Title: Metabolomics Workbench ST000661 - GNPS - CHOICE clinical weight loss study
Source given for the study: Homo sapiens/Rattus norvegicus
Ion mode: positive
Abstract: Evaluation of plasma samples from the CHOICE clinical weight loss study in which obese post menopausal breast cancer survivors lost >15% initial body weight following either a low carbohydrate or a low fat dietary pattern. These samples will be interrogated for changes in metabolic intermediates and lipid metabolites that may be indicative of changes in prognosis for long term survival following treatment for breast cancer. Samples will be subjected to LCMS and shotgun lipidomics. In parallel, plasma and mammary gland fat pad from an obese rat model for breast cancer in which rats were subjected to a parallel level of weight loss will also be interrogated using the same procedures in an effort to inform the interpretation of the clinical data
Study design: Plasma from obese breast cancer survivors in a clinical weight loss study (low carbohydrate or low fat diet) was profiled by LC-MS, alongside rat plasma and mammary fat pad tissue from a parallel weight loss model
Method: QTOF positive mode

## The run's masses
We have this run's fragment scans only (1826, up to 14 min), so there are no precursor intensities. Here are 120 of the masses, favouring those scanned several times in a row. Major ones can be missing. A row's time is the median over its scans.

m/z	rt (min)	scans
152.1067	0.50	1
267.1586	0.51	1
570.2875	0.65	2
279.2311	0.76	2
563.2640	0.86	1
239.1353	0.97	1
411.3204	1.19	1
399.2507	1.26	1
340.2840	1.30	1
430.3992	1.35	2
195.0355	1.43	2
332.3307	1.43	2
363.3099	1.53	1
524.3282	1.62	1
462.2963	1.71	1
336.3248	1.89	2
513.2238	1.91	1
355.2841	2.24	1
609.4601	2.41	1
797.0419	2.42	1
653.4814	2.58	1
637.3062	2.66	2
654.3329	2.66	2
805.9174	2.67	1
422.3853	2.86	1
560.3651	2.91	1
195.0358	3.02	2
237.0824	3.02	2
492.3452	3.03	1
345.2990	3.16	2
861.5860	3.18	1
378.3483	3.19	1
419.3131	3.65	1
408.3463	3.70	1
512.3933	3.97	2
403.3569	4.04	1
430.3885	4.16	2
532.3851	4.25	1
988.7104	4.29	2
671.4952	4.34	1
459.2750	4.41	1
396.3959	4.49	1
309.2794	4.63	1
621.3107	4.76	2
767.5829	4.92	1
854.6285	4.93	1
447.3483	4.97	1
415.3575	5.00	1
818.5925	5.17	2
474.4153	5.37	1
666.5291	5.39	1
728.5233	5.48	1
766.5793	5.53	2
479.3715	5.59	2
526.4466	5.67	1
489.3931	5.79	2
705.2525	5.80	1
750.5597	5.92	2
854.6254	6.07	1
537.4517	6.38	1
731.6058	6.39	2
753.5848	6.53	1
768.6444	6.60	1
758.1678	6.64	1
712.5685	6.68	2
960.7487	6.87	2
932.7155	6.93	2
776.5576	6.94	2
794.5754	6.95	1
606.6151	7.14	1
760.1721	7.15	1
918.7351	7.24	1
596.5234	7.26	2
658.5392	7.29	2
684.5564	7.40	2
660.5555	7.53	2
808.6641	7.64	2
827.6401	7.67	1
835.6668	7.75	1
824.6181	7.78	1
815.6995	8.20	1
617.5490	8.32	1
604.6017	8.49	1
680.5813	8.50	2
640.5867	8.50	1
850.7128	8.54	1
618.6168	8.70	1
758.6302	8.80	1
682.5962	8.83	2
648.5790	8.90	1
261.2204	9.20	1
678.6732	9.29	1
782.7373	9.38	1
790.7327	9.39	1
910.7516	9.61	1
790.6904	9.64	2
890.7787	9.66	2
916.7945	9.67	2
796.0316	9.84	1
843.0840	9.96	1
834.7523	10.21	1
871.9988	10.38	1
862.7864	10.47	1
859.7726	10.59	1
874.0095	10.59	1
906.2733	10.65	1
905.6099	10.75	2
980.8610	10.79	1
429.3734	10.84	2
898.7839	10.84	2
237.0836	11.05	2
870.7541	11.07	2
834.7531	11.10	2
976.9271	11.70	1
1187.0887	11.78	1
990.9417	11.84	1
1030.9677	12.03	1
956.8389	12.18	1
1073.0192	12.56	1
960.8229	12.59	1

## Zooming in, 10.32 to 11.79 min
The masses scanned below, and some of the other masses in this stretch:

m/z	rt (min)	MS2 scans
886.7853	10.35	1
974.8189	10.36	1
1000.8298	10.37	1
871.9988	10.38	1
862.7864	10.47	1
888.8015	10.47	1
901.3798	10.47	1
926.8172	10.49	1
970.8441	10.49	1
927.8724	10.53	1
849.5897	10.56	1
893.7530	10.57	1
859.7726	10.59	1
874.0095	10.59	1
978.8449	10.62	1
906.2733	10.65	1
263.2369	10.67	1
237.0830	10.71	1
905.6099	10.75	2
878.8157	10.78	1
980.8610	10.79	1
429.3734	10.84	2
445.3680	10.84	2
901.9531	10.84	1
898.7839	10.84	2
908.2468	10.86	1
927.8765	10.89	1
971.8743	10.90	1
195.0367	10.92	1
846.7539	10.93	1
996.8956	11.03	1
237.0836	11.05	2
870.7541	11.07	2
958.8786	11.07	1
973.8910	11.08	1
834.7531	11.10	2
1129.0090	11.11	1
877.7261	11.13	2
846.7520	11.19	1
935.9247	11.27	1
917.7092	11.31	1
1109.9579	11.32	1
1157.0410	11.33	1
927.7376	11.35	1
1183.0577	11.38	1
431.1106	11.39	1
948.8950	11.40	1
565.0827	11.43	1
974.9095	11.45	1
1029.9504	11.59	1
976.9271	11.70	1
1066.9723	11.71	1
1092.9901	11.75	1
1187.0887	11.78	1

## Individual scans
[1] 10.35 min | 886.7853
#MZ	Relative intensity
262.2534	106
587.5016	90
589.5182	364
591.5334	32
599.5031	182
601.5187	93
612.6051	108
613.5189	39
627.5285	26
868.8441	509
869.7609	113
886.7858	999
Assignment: Ion formula C56H104NO6+; adduct and structure open. Likely class: Glycerolipids.
Peak assignments: 886.7858 precursor | 869.7609 C56H101O6+ (NH3 lost) | 613.5189 C40H69O4+ | 601.5187 C39H69O4+ | 599.5031 C39H67O4+ | 591.5334 C38H71O4+ | 589.5182 C38H69O4+ | 587.5016 C38H67O4+ | 262.2534 C18H32N+

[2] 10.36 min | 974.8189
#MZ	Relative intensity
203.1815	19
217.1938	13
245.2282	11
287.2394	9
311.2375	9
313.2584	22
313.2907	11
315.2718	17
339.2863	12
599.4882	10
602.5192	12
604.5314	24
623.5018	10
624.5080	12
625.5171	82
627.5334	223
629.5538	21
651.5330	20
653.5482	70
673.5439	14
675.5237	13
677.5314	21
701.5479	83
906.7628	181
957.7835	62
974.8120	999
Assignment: Ion formula probably C63H108NO6+. Likely class: Glycerolipids.
Peak assignments: 974.8120 precursor | 906.7628 C59H102O6+• | 701.5479 C47H73O4+ | 653.5482 C43H73O4+ | 651.5330 C43H71O4+ | 627.5334 C41H71O4+ | 625.5171 C41H69O4+ | 623.5018 C41H67O4+ | 604.5314 C38H70NO4+ | 313.2907 C23H37+ | 311.2375 C22H31O+ | 217.1938 C16H25+

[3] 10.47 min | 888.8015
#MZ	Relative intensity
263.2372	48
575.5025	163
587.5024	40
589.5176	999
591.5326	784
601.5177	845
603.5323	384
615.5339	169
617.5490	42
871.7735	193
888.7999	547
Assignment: triacylglycerol; TG 53:3; C56H102O6; [M+NH4]+.
Peak assignments: 888.7999 precursor | 871.7735 C56H103O6+ (NH3 lost) | 617.5490 C40H73O4+ | 615.5339 C40H71O4+ | 603.5323 C39H71O4+ | 601.5177 C39H69O4+ | 591.5326 C38H71O4+ | 589.5176 C38H69O4+ | 587.5024 C38H67O4+ | 575.5025 C37H67O4+ | 263.2372 C18H31O+

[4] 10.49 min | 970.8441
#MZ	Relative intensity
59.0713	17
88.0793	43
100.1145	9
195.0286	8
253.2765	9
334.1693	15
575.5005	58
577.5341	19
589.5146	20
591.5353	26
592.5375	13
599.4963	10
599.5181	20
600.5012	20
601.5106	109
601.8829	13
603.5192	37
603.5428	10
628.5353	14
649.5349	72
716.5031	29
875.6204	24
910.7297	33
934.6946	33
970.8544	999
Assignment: Ion formula probably C61H112NO7+. Another ion of the same compound would help confirm this.

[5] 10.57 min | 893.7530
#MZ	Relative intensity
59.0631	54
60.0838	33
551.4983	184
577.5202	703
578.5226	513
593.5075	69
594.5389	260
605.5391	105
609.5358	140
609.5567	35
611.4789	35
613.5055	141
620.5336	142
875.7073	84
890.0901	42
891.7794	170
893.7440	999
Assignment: Ion formula probably C56H102NaO6+.
Peak assignments: 609.5567 C40H74NaO2+ | 594.5389 C41H70O2+• | 551.4983 C33H68NaO4+

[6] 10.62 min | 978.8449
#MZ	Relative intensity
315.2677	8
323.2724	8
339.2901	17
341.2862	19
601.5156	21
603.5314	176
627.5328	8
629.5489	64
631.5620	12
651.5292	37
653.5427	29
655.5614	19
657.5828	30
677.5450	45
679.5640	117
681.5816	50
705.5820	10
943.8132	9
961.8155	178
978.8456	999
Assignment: Ion formula C63H112NO6+; adduct and structure open.
Peak assignments: 978.8456 precursor | 943.8132 C63H107O5+ (H2O + NH3 lost) | 705.5820 C47H77O4+ | 681.5816 C45H77O4+ | 679.5640 C45H75O4+ | 657.5828 C43H77O4+ | 629.5489 C41H73O4+ | 627.5328 C41H71O4+ | 603.5314 C39H71O4+ | 601.5156 C39H69O4+ | 341.2862 C24H37O+ | 339.2901 C21H39O3+ | 323.2724 C24H35+ | 315.2677 C22H35O+

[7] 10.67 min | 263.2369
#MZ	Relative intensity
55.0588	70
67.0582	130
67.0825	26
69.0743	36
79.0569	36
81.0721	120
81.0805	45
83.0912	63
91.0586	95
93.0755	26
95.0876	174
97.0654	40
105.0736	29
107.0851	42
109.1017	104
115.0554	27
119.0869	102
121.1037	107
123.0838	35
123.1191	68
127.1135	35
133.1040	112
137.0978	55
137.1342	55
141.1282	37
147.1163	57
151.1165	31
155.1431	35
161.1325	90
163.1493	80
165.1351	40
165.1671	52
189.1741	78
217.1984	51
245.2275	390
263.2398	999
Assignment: Mass differences fit H2O to 245.2275. Fragments with one fitting formula: 161.1325 C12H17+, 147.1163 C11H15+, 141.1282 C9H17O+, 109.1017 C8H13+, 107.0851 C8H11+, 97.0654 C6H9O+.

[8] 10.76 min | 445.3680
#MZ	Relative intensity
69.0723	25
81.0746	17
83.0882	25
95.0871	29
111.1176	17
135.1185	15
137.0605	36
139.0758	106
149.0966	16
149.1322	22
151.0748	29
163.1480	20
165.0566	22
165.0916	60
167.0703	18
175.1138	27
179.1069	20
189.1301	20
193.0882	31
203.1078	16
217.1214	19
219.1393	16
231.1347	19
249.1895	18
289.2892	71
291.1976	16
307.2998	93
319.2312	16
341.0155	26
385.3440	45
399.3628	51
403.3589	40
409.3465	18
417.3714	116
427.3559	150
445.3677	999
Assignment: Ion formula C29H49O3+; adduct and structure open.
Peak assignments: 445.3677 precursor | 427.3559 C29H47O2+ (H2O lost) | 417.3714 C28H49O2+ (CO lost) | 409.3465 C29H45O+ (2 H2O lost) | 403.3589 C27H47O2+ (C2H2O lost) | 399.3628 C28H47O+ (CH2O2 lost) | 307.2998 C21H39O+ (C8H10O2 lost) | 289.2892 C21H37+ (C8H12O3 lost) | 219.1393 C14H19O2+ | 217.1214 C14H17O2+ | 203.1078 C13H15O2+ | 179.1069 C11H15O2+ | 167.0703 C9H11O3+ | 165.0916 C10H13O2+ | 163.1480 C12H19+ | 151.0748 C9H11O2+ | 149.1322 C11H17+ | 149.0966 C10H13O+ | 139.0758 C8H11O2+ | 137.0605 C8H9O2+ | 111.1176 C8H15+

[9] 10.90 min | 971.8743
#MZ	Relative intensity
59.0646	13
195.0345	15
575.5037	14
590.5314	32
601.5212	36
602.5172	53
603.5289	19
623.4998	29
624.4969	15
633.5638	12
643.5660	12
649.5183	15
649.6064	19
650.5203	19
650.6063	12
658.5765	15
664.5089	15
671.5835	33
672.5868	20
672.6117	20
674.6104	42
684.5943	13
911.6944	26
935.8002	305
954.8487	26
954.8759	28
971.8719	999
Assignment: Ion formula C61H115N2O6+; adduct and structure open. Another ion of the same compound would help confirm this.

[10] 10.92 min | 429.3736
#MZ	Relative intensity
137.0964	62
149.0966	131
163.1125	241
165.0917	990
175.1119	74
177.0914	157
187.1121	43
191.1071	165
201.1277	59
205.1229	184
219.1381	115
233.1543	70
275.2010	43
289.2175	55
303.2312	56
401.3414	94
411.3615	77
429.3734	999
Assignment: Ion formula C29H49O2+; adduct and structure open. Likely class: Prenol lipids. May be an in-source fragment.
Peak assignments: 429.3734 precursor | 411.3615 C29H47O+ (H2O lost) | 401.3414 C27H45O2+ (C2H4 lost) | 303.2312 C20H31O2+ (C9H18 lost) | 289.2175 C19H29O2+ (C10H20 lost) | 275.2010 C18H27O2+ (C11H22 lost) | 233.1543 C15H21O2+ (C14H28 lost) | 219.1381 C14H19O2+ | 205.1229 C13H17O2+ | 201.1277 C14H17O+ | 191.1071 C12H15O2+ | 187.1121 C13H15O+ | 177.0914 C11H13O2+ | 175.1119 C12H15O+ | 165.0917 C10H13O2+ | 163.1125 C11H15O+ | 149.0966 C10H13O+ | 137.0964 C9H13O+

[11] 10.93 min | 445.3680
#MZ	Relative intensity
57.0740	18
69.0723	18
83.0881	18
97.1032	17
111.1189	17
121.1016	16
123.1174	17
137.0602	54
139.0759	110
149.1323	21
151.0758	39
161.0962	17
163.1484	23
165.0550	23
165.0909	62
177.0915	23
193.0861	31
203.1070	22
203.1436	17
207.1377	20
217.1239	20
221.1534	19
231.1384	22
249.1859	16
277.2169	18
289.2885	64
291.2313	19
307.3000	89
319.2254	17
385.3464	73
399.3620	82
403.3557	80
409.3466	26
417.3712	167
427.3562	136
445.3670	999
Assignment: Ion formula C29H49O3+; adduct and structure open.
Peak assignments: 445.3670 precursor | 427.3562 C29H47O2+ (H2O lost) | 417.3712 C28H49O2+ (CO lost) | 409.3466 C29H45O+ (2 H2O lost) | 403.3557 C27H47O2+ (C2H2O lost) | 399.3620 C28H47O+ (CH2O2 lost) | 385.3464 C27H45O+ (C2H4O2 lost) | 319.2254 C20H31O3+ (C9H18 lost) | 307.3000 C21H39O+ (C8H10O2 lost) | 291.2313 C19H31O2+ (C10H18O lost) | 289.2885 C21H37+ (C8H12O3 lost) | 277.2169 C18H29O2+ (C11H20O lost) | 249.1859 C16H25O2+ (C13H24O lost) | 231.1384 C15H19O2+ | 221.1534 C14H21O2+ | 207.1377 C13H19O2+ | 203.1436 C14H19O+ | 203.1070 C13H15O2+ | 193.0861 C11H13O3+ | 177.0915 C11H13O2+ | 165.0909 C10H13O2+ | 165.0550 C9H9O3+ | 163.1484 C12H19+ | 161.0962 C11H13O+ | 151.0758 C9H11O2+ | 149.1323 C11H17+ | 139.0759 C8H11O2+ | 137.0602 C8H9O2+ | 123.1174 C9H15+ | 121.1016 C9H13+

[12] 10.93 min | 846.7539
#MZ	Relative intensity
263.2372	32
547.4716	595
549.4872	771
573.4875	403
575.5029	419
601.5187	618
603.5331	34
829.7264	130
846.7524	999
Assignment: [M+NH4]+ of TG 50:3, C53H96O6 (rule-based lipid annotation).
Peak assignments: 846.7524 precursor | 829.7264 C53H97O6+ (NH3 lost) | 603.5331 C39H71O4+ | 601.5187 C39H69O4+ | 575.5029 C37H67O4+ | 573.4875 C37H65O4+ | 549.4872 C35H65O4+ | 547.4716 C35H63O4+ | 263.2372 C18H31O+

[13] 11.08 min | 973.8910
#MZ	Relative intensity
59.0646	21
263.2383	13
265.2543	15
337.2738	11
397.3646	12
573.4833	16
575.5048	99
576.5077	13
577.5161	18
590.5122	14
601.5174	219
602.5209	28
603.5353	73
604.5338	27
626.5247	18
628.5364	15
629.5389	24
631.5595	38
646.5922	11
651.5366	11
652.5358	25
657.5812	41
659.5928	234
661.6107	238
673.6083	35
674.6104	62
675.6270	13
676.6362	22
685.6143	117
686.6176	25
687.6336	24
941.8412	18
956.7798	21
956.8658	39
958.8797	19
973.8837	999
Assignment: Ion formula probably C62H118NO6+. The selected precursor is its M+1 isotope peak.

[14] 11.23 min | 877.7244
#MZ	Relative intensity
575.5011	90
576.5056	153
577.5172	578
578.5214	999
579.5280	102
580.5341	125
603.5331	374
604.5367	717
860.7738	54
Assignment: Ion formula probably C55H98NaO6+.

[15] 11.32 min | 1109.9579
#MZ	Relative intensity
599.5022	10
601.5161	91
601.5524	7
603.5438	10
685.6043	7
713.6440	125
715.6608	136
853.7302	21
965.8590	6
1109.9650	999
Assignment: [M+Na]+ of C69H130O8; probably CCCCCCCCC=CCCCCCCCC(=O)OC(CCCCCCCCC)CCCCCC(=O)OCC(COC(=O)CCCCCCCCCCCCCCC)OC(=O)CCCCCCCCCCCCCCC or a near isomer. Another ion of the same compound would help confirm this.
Peak assignments: 1109.9650 precursor | 853.7302 C53H98NaO6+

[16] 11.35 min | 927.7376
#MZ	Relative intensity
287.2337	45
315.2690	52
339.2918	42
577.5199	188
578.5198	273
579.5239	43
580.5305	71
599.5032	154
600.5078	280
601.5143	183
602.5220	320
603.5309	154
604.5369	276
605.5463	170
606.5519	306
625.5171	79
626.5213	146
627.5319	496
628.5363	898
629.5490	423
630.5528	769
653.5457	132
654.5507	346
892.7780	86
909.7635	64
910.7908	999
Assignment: Ion formula C59H100NaO6+; adduct and structure open. Another ion of the same compound would help confirm this.
Peak assignments: 653.5457 C41H74NaO4+ | 626.5213 C39H71NaO4+• | 605.5463 C37H74NaO4+ | 603.5309 C37H72NaO4+ | 601.5143 C37H70NaO4+ | 315.2690 C22H35O+ | 287.2337 C18H32NaO+

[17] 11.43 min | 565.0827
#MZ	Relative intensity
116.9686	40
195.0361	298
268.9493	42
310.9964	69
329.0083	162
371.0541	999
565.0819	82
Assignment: Tentative formulas, best first: C16H27N2O16P2+ 0.25.

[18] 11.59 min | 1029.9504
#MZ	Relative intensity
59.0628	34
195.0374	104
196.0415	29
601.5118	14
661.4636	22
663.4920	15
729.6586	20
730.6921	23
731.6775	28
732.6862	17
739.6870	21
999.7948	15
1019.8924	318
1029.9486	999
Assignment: Ion formula C65H125N2O6+; adduct and structure open. Another ion of the same compound would help confirm this.

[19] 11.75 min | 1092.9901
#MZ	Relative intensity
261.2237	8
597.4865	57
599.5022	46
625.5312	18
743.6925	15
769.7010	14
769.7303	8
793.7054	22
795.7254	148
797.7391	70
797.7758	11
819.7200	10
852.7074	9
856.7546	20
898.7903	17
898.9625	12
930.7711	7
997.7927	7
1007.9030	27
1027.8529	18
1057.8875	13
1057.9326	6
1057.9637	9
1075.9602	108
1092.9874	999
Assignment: Ion formula probably C71H130NO6+.
Peak assignments: 1092.9874 precursor | 1075.9602 C71H127O6+ (NH3 lost) | 1007.9030 C66H119O6+ (C5H11N lost) | 898.7903 C57H104NO6+ (C14H26 lost) | 856.7546 C55H100O6+• | 852.7074 C54H94NO6+ | 819.7200 C55H95O4+ | 797.7758 C54H101O3+ | 797.7391 C53H97O4+ | 795.7254 C53H95O4+ | 793.7054 C53H93O4+ | 769.7303 C48H97O6+ | 743.6925 C49H91O4+

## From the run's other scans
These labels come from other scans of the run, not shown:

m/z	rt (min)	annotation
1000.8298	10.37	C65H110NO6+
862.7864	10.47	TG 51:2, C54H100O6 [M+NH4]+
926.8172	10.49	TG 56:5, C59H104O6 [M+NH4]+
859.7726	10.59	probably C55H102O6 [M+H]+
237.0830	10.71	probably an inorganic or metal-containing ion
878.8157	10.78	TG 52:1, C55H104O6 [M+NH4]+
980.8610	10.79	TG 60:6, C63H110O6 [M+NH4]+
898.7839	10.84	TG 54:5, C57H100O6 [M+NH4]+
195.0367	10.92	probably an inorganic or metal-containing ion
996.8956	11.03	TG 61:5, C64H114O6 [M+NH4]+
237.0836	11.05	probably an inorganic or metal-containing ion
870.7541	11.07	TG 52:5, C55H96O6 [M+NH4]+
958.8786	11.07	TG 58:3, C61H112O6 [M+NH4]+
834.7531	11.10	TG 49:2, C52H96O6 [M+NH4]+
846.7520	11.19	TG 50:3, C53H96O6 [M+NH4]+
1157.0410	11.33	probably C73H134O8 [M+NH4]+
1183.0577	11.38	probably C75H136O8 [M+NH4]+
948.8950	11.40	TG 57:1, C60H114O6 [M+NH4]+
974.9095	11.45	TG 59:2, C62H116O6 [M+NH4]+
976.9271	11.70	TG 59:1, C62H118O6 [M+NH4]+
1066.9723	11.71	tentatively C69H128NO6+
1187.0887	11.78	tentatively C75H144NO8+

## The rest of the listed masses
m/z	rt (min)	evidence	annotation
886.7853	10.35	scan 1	C56H104NO6+
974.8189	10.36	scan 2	tentatively C63H108NO6+
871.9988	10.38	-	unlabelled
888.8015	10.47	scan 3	TG 53:3, C56H102O6 [M+NH4]+
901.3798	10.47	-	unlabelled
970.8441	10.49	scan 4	tentatively C61H112NO7+
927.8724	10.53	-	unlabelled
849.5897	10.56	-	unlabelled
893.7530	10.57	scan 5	tentatively C56H102NaO6+
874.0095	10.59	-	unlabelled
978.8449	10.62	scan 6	C63H112NO6+
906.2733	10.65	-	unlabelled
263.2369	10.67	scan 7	unlabelled
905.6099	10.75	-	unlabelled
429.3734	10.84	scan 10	C29H49O2+
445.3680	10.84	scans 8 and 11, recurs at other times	C29H49O3+ (perhaps background, or a peak's tail)
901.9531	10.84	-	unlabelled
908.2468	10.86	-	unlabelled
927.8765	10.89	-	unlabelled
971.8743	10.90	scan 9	probably C61H115N2O6+
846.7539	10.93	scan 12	TG 50:3, C53H96O6 [M+NH4]+
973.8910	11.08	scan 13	perhaps an isotope peak of C62H118NO6+
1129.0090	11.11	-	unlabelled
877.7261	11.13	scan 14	tentatively C55H98NaO6+
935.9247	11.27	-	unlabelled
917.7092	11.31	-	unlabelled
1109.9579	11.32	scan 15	likely CCCCCCCCC=CCCCCCCCC(=O)OC(CCCCCCCCC)CCCCCC(=O)OCC(COC(=O)CCCCCCCCCCCCCCC)OC(=O)CCCCCCCCCCCCCCC or an isomer, C69H130O8 [M+Na]+
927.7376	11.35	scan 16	probably C59H100NaO6+
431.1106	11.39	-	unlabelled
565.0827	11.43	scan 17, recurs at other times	unlabelled (perhaps background, or a peak's tail)
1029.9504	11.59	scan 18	probably C65H125N2O6+
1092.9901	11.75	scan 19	tentatively C71H130NO6+